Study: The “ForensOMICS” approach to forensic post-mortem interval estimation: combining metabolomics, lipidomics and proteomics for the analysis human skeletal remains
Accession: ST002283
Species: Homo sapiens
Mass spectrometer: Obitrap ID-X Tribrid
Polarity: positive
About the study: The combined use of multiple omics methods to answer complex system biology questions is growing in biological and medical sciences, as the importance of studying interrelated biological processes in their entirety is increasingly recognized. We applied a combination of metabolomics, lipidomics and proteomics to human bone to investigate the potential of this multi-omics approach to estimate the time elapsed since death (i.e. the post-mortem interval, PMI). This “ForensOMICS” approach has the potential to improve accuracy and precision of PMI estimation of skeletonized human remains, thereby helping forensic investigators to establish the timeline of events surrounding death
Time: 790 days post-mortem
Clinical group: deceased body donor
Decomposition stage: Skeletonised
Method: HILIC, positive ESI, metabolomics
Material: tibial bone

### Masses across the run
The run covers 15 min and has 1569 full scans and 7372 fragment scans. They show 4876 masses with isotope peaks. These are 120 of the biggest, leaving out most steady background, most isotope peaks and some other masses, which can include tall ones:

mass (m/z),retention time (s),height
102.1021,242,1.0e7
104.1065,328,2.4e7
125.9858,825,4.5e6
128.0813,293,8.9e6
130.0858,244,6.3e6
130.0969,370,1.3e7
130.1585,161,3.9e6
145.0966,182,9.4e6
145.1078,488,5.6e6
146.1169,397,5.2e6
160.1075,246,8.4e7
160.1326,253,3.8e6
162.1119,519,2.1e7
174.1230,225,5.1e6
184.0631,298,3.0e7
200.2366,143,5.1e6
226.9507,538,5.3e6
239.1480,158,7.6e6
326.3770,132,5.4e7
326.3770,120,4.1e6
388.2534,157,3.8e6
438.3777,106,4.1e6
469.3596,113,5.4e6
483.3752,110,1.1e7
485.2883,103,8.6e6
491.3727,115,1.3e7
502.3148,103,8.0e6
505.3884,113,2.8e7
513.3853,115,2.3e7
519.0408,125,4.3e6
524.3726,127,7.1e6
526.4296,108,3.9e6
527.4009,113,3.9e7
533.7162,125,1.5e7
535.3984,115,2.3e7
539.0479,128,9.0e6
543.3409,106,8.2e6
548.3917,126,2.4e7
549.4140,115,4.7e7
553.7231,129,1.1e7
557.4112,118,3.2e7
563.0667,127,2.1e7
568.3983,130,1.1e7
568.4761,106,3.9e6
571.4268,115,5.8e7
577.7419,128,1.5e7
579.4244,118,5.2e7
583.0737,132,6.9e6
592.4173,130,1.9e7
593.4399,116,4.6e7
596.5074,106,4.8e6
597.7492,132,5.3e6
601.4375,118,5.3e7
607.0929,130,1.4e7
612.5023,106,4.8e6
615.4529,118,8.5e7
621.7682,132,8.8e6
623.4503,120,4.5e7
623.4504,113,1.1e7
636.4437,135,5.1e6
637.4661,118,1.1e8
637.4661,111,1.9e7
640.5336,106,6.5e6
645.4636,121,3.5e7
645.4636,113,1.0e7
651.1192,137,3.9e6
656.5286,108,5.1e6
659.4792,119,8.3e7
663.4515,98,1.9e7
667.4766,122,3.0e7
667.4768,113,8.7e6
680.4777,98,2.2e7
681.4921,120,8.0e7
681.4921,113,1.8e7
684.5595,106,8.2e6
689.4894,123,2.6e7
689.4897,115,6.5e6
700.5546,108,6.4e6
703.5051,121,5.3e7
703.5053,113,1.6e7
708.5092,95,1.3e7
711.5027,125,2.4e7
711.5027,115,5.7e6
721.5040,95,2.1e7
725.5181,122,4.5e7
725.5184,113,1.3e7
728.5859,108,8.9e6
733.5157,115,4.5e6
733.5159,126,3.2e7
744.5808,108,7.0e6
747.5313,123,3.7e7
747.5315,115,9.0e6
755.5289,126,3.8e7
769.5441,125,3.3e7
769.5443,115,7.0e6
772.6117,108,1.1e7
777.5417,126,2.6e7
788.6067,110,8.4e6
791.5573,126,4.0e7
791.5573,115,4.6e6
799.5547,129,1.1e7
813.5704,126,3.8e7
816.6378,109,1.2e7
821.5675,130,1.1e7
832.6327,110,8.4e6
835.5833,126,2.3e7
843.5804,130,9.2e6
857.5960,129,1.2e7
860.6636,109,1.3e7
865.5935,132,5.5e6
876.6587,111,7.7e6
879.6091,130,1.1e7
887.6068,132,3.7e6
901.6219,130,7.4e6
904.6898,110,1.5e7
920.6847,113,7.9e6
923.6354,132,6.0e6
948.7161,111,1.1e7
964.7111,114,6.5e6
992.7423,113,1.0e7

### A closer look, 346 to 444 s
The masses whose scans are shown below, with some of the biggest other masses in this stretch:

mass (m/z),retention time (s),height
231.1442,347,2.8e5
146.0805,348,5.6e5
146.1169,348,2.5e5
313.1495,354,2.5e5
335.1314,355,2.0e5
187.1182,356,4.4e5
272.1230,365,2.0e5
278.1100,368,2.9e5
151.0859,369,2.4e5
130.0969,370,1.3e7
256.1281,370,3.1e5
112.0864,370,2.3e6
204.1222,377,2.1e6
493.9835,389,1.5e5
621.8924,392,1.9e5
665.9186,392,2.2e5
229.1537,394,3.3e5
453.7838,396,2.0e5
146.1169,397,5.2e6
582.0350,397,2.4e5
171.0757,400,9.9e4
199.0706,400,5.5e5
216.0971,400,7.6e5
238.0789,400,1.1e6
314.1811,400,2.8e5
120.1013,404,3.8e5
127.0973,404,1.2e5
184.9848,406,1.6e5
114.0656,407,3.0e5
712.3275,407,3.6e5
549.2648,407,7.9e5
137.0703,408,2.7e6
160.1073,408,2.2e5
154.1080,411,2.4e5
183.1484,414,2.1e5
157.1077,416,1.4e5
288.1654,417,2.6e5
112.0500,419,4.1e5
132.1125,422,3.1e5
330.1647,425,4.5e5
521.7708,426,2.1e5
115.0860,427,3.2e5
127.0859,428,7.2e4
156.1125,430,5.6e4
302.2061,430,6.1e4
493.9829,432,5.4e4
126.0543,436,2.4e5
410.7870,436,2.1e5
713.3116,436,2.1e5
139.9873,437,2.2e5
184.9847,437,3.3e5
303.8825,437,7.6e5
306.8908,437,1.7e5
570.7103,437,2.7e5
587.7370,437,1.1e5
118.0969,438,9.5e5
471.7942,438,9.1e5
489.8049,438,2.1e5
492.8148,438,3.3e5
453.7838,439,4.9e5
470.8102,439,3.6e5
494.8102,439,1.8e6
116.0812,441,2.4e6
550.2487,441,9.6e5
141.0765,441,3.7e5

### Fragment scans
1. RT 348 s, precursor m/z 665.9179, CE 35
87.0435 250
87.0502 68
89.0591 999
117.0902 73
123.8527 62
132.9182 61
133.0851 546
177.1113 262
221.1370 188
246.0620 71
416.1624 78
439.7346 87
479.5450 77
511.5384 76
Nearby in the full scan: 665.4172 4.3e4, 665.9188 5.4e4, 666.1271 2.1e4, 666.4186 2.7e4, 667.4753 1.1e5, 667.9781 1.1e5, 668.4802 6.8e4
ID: Formula: undetermined. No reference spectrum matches. The spectrum may be mixed.

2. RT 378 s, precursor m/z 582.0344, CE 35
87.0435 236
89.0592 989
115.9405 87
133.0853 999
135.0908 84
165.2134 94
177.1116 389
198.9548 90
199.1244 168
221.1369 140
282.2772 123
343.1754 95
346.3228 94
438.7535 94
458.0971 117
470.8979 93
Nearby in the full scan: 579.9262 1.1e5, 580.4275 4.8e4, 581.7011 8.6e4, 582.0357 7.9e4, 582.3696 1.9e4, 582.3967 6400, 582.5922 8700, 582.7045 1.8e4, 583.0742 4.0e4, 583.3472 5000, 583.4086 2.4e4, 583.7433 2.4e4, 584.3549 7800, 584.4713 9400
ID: Formula: undetermined. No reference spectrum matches. The spectrum may be mixed.

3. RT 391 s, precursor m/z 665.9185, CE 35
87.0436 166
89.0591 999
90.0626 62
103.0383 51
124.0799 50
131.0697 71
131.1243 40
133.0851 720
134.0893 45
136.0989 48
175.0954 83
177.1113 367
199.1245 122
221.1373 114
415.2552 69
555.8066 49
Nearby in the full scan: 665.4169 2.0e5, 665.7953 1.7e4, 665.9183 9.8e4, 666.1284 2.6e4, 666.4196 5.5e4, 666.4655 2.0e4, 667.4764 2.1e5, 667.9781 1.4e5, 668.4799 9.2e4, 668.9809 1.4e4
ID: Formula: undetermined. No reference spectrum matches. The spectrum may be mixed.

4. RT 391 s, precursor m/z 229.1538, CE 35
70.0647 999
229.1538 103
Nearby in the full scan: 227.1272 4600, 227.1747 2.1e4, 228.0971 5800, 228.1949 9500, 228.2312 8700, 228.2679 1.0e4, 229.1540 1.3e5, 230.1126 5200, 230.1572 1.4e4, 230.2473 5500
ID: Tentative composition C11H21N2O3+.
Ranked candidates for C11H20N2O3 [M+H]+: Pro-ile, CCC(C)C(NC(=O)C1CCCN1)C(=O)O, p=29% | something else, p=71%
Fragment ions: 70.0647 C4H8N+ (C7H13NO3 lost) | 229.1538 C11H21N2O3+ precursor

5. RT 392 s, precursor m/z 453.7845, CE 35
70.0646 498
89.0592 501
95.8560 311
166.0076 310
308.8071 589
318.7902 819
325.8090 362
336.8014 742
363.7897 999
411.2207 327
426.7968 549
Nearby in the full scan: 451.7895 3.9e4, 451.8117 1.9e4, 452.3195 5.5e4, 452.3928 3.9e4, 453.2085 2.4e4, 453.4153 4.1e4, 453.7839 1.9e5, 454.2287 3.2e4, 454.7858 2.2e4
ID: Reads as inorganic or metal-containing ion.

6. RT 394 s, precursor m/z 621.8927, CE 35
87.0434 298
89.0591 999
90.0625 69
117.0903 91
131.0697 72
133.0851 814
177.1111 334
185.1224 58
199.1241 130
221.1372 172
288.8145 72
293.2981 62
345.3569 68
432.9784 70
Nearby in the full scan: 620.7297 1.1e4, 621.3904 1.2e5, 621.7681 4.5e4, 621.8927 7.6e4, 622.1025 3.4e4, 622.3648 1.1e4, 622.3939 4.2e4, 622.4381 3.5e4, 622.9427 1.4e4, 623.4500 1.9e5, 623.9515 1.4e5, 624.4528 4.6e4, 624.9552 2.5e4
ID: Formula: undetermined. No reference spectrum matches. The spectrum may be mixed.

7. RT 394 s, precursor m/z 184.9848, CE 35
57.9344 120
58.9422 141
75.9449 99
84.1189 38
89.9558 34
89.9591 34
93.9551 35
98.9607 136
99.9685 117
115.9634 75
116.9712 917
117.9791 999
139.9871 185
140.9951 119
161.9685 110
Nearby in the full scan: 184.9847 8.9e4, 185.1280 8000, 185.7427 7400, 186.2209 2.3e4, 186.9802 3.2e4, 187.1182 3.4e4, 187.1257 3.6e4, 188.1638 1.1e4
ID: Reads as inorganic or metal-containing ion.

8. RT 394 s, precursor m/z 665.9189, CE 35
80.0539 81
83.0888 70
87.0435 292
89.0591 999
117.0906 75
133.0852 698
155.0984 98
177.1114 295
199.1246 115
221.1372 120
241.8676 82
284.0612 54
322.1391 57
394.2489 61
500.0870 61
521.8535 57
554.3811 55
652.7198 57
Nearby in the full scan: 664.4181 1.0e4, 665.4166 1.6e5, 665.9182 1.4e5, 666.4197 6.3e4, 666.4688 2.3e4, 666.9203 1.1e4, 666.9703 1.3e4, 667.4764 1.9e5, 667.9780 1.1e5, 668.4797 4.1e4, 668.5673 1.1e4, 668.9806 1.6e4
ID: Formula: undetermined. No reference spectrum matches. The spectrum may be mixed.

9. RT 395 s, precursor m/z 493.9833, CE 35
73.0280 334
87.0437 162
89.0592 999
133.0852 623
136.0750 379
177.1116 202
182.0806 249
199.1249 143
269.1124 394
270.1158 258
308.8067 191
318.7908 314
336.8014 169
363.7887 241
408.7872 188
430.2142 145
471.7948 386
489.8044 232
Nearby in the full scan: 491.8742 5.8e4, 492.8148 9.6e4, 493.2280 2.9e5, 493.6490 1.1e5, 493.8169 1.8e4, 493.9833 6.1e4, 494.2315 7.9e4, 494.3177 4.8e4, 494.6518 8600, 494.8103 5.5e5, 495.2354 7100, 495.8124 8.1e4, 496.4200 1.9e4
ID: Formula: undetermined. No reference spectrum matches. The spectrum may be mixed.

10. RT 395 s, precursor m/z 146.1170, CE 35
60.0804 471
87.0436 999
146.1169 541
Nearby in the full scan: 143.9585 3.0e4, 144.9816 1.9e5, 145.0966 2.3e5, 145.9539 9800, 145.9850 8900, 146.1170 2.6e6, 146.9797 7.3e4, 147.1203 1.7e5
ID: [M]+ of C7H16NO2; best candidate, uncertain: Deoxycarnitine, C[N+](C)(C)CCCC(=O)O.
Ranked candidates for C7H16NO2 [M]+: Deoxycarnitine, C[N+](C)(C)CCCC(=O)O, p=67% | Acetylcholine, CC(=O)OCC[N+](C)(C)C, p=16% | something else, p=17%
Fragment ions: 60.0804 C3H10N+ (C4H6O2 lost) | 87.0436 C4H7O2+ (C3H9N lost) | 146.1169 C7H16NO2+ precursor

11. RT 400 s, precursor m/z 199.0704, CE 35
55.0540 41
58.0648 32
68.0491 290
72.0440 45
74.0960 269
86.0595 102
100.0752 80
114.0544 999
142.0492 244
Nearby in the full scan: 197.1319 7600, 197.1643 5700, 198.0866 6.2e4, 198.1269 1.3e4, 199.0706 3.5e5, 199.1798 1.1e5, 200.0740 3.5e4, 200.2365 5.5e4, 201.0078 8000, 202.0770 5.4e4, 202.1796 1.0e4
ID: Ion formula C8H11N2O4+; adduct and structure open.
Fragment ions: 55.0540 C4H7+ (C4H4N2O4 lost) | 68.0491 C4H6N+ (C4H5NO4 lost) | 72.0440 C3H6NO+ (C5H5NO3 lost) | 86.0595 C4H8NO+ (C4H3NO3 lost) | 100.0752 C5H10NO+ (C3HNO3 lost) | 114.0544 C5H8NO2+ (C3H3NO2 lost) | 142.0492 C6H8NO3+ (C2H3NO lost)

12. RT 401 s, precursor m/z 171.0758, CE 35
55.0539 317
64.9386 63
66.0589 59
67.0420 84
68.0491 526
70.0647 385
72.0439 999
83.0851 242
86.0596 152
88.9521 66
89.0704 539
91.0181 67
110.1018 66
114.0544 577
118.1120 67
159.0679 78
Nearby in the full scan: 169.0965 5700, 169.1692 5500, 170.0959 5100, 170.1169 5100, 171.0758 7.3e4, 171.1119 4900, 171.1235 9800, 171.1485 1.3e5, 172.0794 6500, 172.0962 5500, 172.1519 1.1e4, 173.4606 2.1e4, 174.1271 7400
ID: Ion formula C7H11N2O3+; adduct and structure open.
Fragment ions: 55.0539 C4H7+ (C3H4N2O3 lost) | 68.0491 C4H6N+ (C3H5NO3 lost) | 70.0647 C4H8N+ (C3H3NO3 lost) | 72.0439 C3H6NO+ (C4H5NO2 lost) | 83.0851 C6H11+ (CN2O3 lost) | 86.0596 C4H8NO+ (C3H3NO2 lost) | 89.0704 C3H9N2O+ (C4H2O2 lost) | 114.0544 C5H8NO2+ (C2H3NO lost)

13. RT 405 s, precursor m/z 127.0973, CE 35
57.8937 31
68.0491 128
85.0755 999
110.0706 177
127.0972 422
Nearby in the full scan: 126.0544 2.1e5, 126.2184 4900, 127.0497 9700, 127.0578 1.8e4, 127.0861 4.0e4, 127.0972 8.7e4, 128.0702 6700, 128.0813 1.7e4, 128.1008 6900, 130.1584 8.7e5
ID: Likely formula C5H10N4 ([M+H]+, ion C5H11N4+). The spectrum may be mixed.
Ranked candidates for C5H10N4 [M+H]+: 2-(3-cyanopropyl)guanidine, N#CCCCN=C(N)N, p=31% | 5,6-dihydro-1H-pyridazine-2-carboximidamide, N=C(N)N1C=CCCN1, p=4% | something else, p=65%
Fragment ions: 68.0491 C4H6N+ (CH5N3 lost) | 85.0755 C4H9N2+ (CH2N2 lost) | 110.0706 C5H8N3+ (NH3 lost) | 127.0972 C5H11N4+ precursor

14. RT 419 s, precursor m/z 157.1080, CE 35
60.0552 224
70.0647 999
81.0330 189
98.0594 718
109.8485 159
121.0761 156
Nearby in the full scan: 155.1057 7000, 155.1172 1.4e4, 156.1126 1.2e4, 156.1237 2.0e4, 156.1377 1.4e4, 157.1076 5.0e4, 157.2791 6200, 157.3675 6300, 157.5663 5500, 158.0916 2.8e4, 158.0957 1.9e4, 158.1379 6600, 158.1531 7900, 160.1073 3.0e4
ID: Likely formula C6H12N4O ([M+H]+, ion C6H13N4O+).
Fragment ions: 70.0647 C4H8N+ (C2H5N3O lost) | 98.0594 C5H8NO+ (CH5N3 lost)

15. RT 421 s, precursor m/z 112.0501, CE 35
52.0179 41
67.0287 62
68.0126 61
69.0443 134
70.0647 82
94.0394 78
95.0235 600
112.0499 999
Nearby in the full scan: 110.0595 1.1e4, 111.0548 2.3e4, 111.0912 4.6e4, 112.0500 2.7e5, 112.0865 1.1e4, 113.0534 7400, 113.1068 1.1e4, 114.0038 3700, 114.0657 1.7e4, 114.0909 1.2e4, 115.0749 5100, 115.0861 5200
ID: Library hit: Cytosine; C4H5N3O; [M+H]+; Nc1ccnc(=O)[nH]1.
Fragment ions: 52.0179 C3H2N+ (CH4N2O lost) | 67.0287 C3H3N2+ (CH3NO lost) | 68.0126 C3H2NO+ (CH4N2 lost) | 69.0443 C3H5N2+ (HNCO lost) | 94.0394 C4H4N3+ (H2O lost) | 95.0235 C4H3N2O+ (NH3 lost) | 112.0499 C4H6N3O+ precursor

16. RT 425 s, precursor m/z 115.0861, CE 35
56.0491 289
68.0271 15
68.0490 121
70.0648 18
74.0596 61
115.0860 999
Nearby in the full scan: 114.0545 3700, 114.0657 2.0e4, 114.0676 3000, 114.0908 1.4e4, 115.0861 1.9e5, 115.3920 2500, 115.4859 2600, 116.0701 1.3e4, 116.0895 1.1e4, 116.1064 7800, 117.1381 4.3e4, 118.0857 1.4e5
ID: Likely formula C5H10N2O ([M+H]+, ion C5H11N2O+).
Fragment ions: 56.0491 C3H6N+ (C2H5NO lost) | 68.0490 C4H6N+ (CH5NO lost) | 70.0648 C4H8N+ (CH3NO lost) | 74.0596 C3H8NO+ (C2H3N lost) | 115.0860 C5H11N2O+ precursor

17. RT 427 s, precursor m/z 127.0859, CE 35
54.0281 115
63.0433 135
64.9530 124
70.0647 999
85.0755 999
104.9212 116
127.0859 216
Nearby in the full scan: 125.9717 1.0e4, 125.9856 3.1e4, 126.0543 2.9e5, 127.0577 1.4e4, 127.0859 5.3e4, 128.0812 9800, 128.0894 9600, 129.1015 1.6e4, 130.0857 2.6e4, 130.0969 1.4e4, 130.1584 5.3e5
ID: Ion formula C6H11N2O+; adduct and structure open.
Ranked candidates for C6H10N2O [M+H]+: 4-Morpholineacetonitrile, N#CCN1CCOCC1, p=11% | something else, p=89%
Fragment ions: 70.0647 C4H8N+ (C2H3NO lost) | 85.0755 C4H9N2+ (C2H2O lost) | 127.0859 C6H11N2O+ precursor

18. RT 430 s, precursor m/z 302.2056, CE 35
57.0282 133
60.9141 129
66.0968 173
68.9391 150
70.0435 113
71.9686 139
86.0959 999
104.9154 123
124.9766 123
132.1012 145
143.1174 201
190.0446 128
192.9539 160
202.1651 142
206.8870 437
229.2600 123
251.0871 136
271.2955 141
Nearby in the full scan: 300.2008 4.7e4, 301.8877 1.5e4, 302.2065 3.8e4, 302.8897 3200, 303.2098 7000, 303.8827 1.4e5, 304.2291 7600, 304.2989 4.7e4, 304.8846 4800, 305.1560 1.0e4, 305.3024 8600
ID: Formula: undetermined. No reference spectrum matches.

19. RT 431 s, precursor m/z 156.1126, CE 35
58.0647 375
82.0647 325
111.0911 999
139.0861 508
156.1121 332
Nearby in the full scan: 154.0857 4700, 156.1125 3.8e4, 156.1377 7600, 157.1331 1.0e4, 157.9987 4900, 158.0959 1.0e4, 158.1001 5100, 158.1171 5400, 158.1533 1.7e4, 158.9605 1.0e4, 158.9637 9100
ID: Likely formula C7H13N3O ([M+H]+, ion C7H14N3O+).
Ranked candidates for C7H13N3O [M+H]+: 2-(2-iminopiperidin-1-yl)acetamide, N=C1CCCCN1CC(N)=O, p=49% | something else, p=51%
Fragment ions: 58.0647 C3H8N+ (C4H6N2O lost) | 82.0647 C5H8N+ (C2H6N2O lost) | 111.0911 C6H11N2+ (CH3NO lost) | 139.0861 C7H11N2O+ (NH3 lost) | 156.1121 C7H14N3O+ precursor

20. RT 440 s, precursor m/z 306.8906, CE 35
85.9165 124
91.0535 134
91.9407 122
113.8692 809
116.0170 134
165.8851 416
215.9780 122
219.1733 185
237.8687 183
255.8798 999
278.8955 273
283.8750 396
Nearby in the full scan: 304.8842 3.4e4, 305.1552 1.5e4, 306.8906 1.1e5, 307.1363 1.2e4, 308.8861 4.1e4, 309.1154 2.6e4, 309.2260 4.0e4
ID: Reads as inorganic or metal-containing ion.

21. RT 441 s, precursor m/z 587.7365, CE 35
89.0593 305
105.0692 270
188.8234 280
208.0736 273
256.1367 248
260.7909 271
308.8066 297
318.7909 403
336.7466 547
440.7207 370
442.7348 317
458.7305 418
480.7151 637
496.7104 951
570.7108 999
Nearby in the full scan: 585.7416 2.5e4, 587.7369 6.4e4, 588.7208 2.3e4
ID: Reads as inorganic or metal-containing ion.

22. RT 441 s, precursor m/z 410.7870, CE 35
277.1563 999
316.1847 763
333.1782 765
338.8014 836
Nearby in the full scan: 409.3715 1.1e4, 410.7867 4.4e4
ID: Reads as inorganic or metal-containing ion. This scan alone may not settle the call.

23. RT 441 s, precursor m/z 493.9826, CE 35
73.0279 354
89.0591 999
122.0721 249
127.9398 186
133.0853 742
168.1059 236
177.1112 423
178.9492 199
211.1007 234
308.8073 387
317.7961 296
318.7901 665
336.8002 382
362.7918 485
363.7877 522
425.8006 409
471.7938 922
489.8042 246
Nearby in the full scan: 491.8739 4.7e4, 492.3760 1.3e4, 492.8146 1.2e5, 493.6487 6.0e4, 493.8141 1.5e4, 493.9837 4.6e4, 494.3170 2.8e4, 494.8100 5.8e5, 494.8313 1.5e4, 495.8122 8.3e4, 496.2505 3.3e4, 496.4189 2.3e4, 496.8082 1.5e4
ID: Formula: undetermined. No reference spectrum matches. The spectrum may be mixed.

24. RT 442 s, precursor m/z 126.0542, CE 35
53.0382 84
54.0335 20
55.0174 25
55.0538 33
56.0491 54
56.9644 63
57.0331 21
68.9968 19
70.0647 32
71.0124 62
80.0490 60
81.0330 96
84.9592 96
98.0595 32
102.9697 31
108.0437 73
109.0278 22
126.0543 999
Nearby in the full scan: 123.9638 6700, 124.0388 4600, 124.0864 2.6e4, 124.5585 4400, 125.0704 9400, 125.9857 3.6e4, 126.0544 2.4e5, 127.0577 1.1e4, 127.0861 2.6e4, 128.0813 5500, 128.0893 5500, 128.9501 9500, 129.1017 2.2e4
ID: Likely formula C6H7NO2 ([M+H]+, ion C6H8NO2+).
Ranked candidates for C6H7NO2 [M+H]+: 7-methyl-4H-1,4-oxazepin-5-one, CC1=CC(=O)NC=CO1, p=9% | 2-methyl-4H-1,4-oxazepin-5-one, CC1=CNC(=O)C=CO1, p=6% | Cc1occc(=O)c1N (in silico), p=4% | 2-methyl-1,4-oxazepin-6-ol, CC1=CN=CC(O)=CO1, p=3% | Cc1c(N)occc1=O (in silico), p=3% | something else, p=75%
Fragment ions: 53.0382 C4H5+ (C2H3NO2 lost) | 54.0335 C3H4N+ (C3H4O2 lost) | 55.0174 C3H3O+ (C3H5NO lost) | 55.0538 C4H7+ (C2HNO2 lost) | 56.0491 C3H6N+ (C3H2O2 lost) | 57.0331 C3H5O+ (C3H3NO lost) | 68.9968 C3HO2+ (C3H7N lost) | 70.0647 C4H8N+ (C2O2 lost) | 71.0124 C3H3O2+ (C3H5N lost) | 80.0490 C5H6N+ (CH2O2 lost) | 81.0330 C5H5O+ (CH3NO lost) | 98.0595 C5H8NO+ (CO lost) | 108.0437 C6H6NO+ (H2O lost) | 109.0278 C6H5O2+ (NH3 lost) | 126.0543 C6H8NO2+ precursor

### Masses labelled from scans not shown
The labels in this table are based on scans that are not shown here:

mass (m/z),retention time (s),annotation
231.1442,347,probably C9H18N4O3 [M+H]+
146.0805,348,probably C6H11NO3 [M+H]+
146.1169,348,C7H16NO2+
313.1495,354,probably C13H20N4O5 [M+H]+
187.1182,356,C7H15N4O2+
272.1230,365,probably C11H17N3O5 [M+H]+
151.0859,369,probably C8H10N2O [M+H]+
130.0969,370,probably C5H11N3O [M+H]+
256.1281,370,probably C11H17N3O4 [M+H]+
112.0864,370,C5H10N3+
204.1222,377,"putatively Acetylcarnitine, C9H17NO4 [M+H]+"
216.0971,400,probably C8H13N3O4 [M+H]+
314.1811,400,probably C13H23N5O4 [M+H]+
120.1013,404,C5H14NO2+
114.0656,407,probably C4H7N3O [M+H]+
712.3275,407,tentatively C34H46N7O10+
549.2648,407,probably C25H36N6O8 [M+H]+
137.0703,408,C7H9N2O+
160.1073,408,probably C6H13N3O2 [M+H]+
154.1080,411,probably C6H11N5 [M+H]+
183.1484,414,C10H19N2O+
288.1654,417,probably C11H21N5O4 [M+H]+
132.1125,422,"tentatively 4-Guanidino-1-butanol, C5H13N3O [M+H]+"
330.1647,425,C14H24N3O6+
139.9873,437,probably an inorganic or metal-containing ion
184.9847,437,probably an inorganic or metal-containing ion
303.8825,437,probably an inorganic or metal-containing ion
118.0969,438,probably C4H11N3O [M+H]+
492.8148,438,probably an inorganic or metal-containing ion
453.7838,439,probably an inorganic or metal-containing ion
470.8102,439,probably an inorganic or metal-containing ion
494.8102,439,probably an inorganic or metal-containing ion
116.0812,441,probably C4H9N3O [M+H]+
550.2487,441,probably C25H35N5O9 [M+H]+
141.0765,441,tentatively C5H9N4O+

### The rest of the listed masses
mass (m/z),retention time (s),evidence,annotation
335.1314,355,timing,probably [M+Na]+ of the molecule that gives 313.1495 (C13H20N4O5)
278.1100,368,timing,probably [M+Na]+ of the molecule that gives 256.1281 (C11H17N3O4)
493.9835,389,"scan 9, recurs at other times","no label (perhaps background, or a peak's tail)"
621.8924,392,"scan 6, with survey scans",probably an isotope peak of 621.3907
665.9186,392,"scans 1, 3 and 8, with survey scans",probably an isotope peak of 665.4169
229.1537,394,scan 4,tentatively C11H21N2O3+
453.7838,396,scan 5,probably an inorganic or metal-containing ion
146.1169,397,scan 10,"tentatively Deoxycarnitine, C7H16NO2 [M]+"
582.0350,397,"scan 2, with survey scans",probably an isotope peak of 581.7004
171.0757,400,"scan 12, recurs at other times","C7H11N2O3+ (perhaps background, or a peak's tail)"
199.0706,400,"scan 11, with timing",probably [M+H-NH3]+ of the molecule that gives 216.0971 (C8H13N3O4)
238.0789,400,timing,probably [M+Na]+ of the molecule that gives 216.0971 (C8H13N3O4)
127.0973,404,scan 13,probably C5H10N4 [M+H]+ (the spectrum may be mixed)
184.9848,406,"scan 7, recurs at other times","probably an inorganic or metal-containing ion (perhaps background, or a peak's tail)"
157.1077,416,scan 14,probably C6H12N4O [M+H]+
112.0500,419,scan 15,"putatively Cytosine, C4H5N3O [M+H]+"
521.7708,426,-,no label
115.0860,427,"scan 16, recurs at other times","probably C5H10N2O [M+H]+ (perhaps background, or a peak's tail)"
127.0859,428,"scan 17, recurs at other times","C6H11N2O+ (perhaps background, or a peak's tail)"
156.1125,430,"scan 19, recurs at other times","probably C7H13N3O [M+H]+ (perhaps background, or a peak's tail)"
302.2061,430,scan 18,no label
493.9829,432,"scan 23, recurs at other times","no label (perhaps background, or a peak's tail)"
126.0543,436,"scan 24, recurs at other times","probably C6H7NO2 [M+H]+ (perhaps background, or a peak's tail)"
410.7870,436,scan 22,probably an inorganic or metal-containing ion
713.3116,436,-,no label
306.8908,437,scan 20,probably an inorganic or metal-containing ion
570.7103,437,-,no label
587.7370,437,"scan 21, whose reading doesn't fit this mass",no label
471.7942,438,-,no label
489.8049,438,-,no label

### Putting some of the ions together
- At 354 s, 2 masses probably come from one molecule, C13H20N4O5: 313.1495 [M+H]+ and 335.1314 [M+Na]+.
- At 370 s, 2 masses probably come from one molecule, C11H17N3O4: 256.1281 [M+H]+ and 278.1100 [M+Na]+.
- At 400 s, 3 masses probably come from one molecule, C8H13N3O4: 216.0971 [M+H]+, 238.0789 [M+Na]+ and 199.0706 [M+H-NH3]+.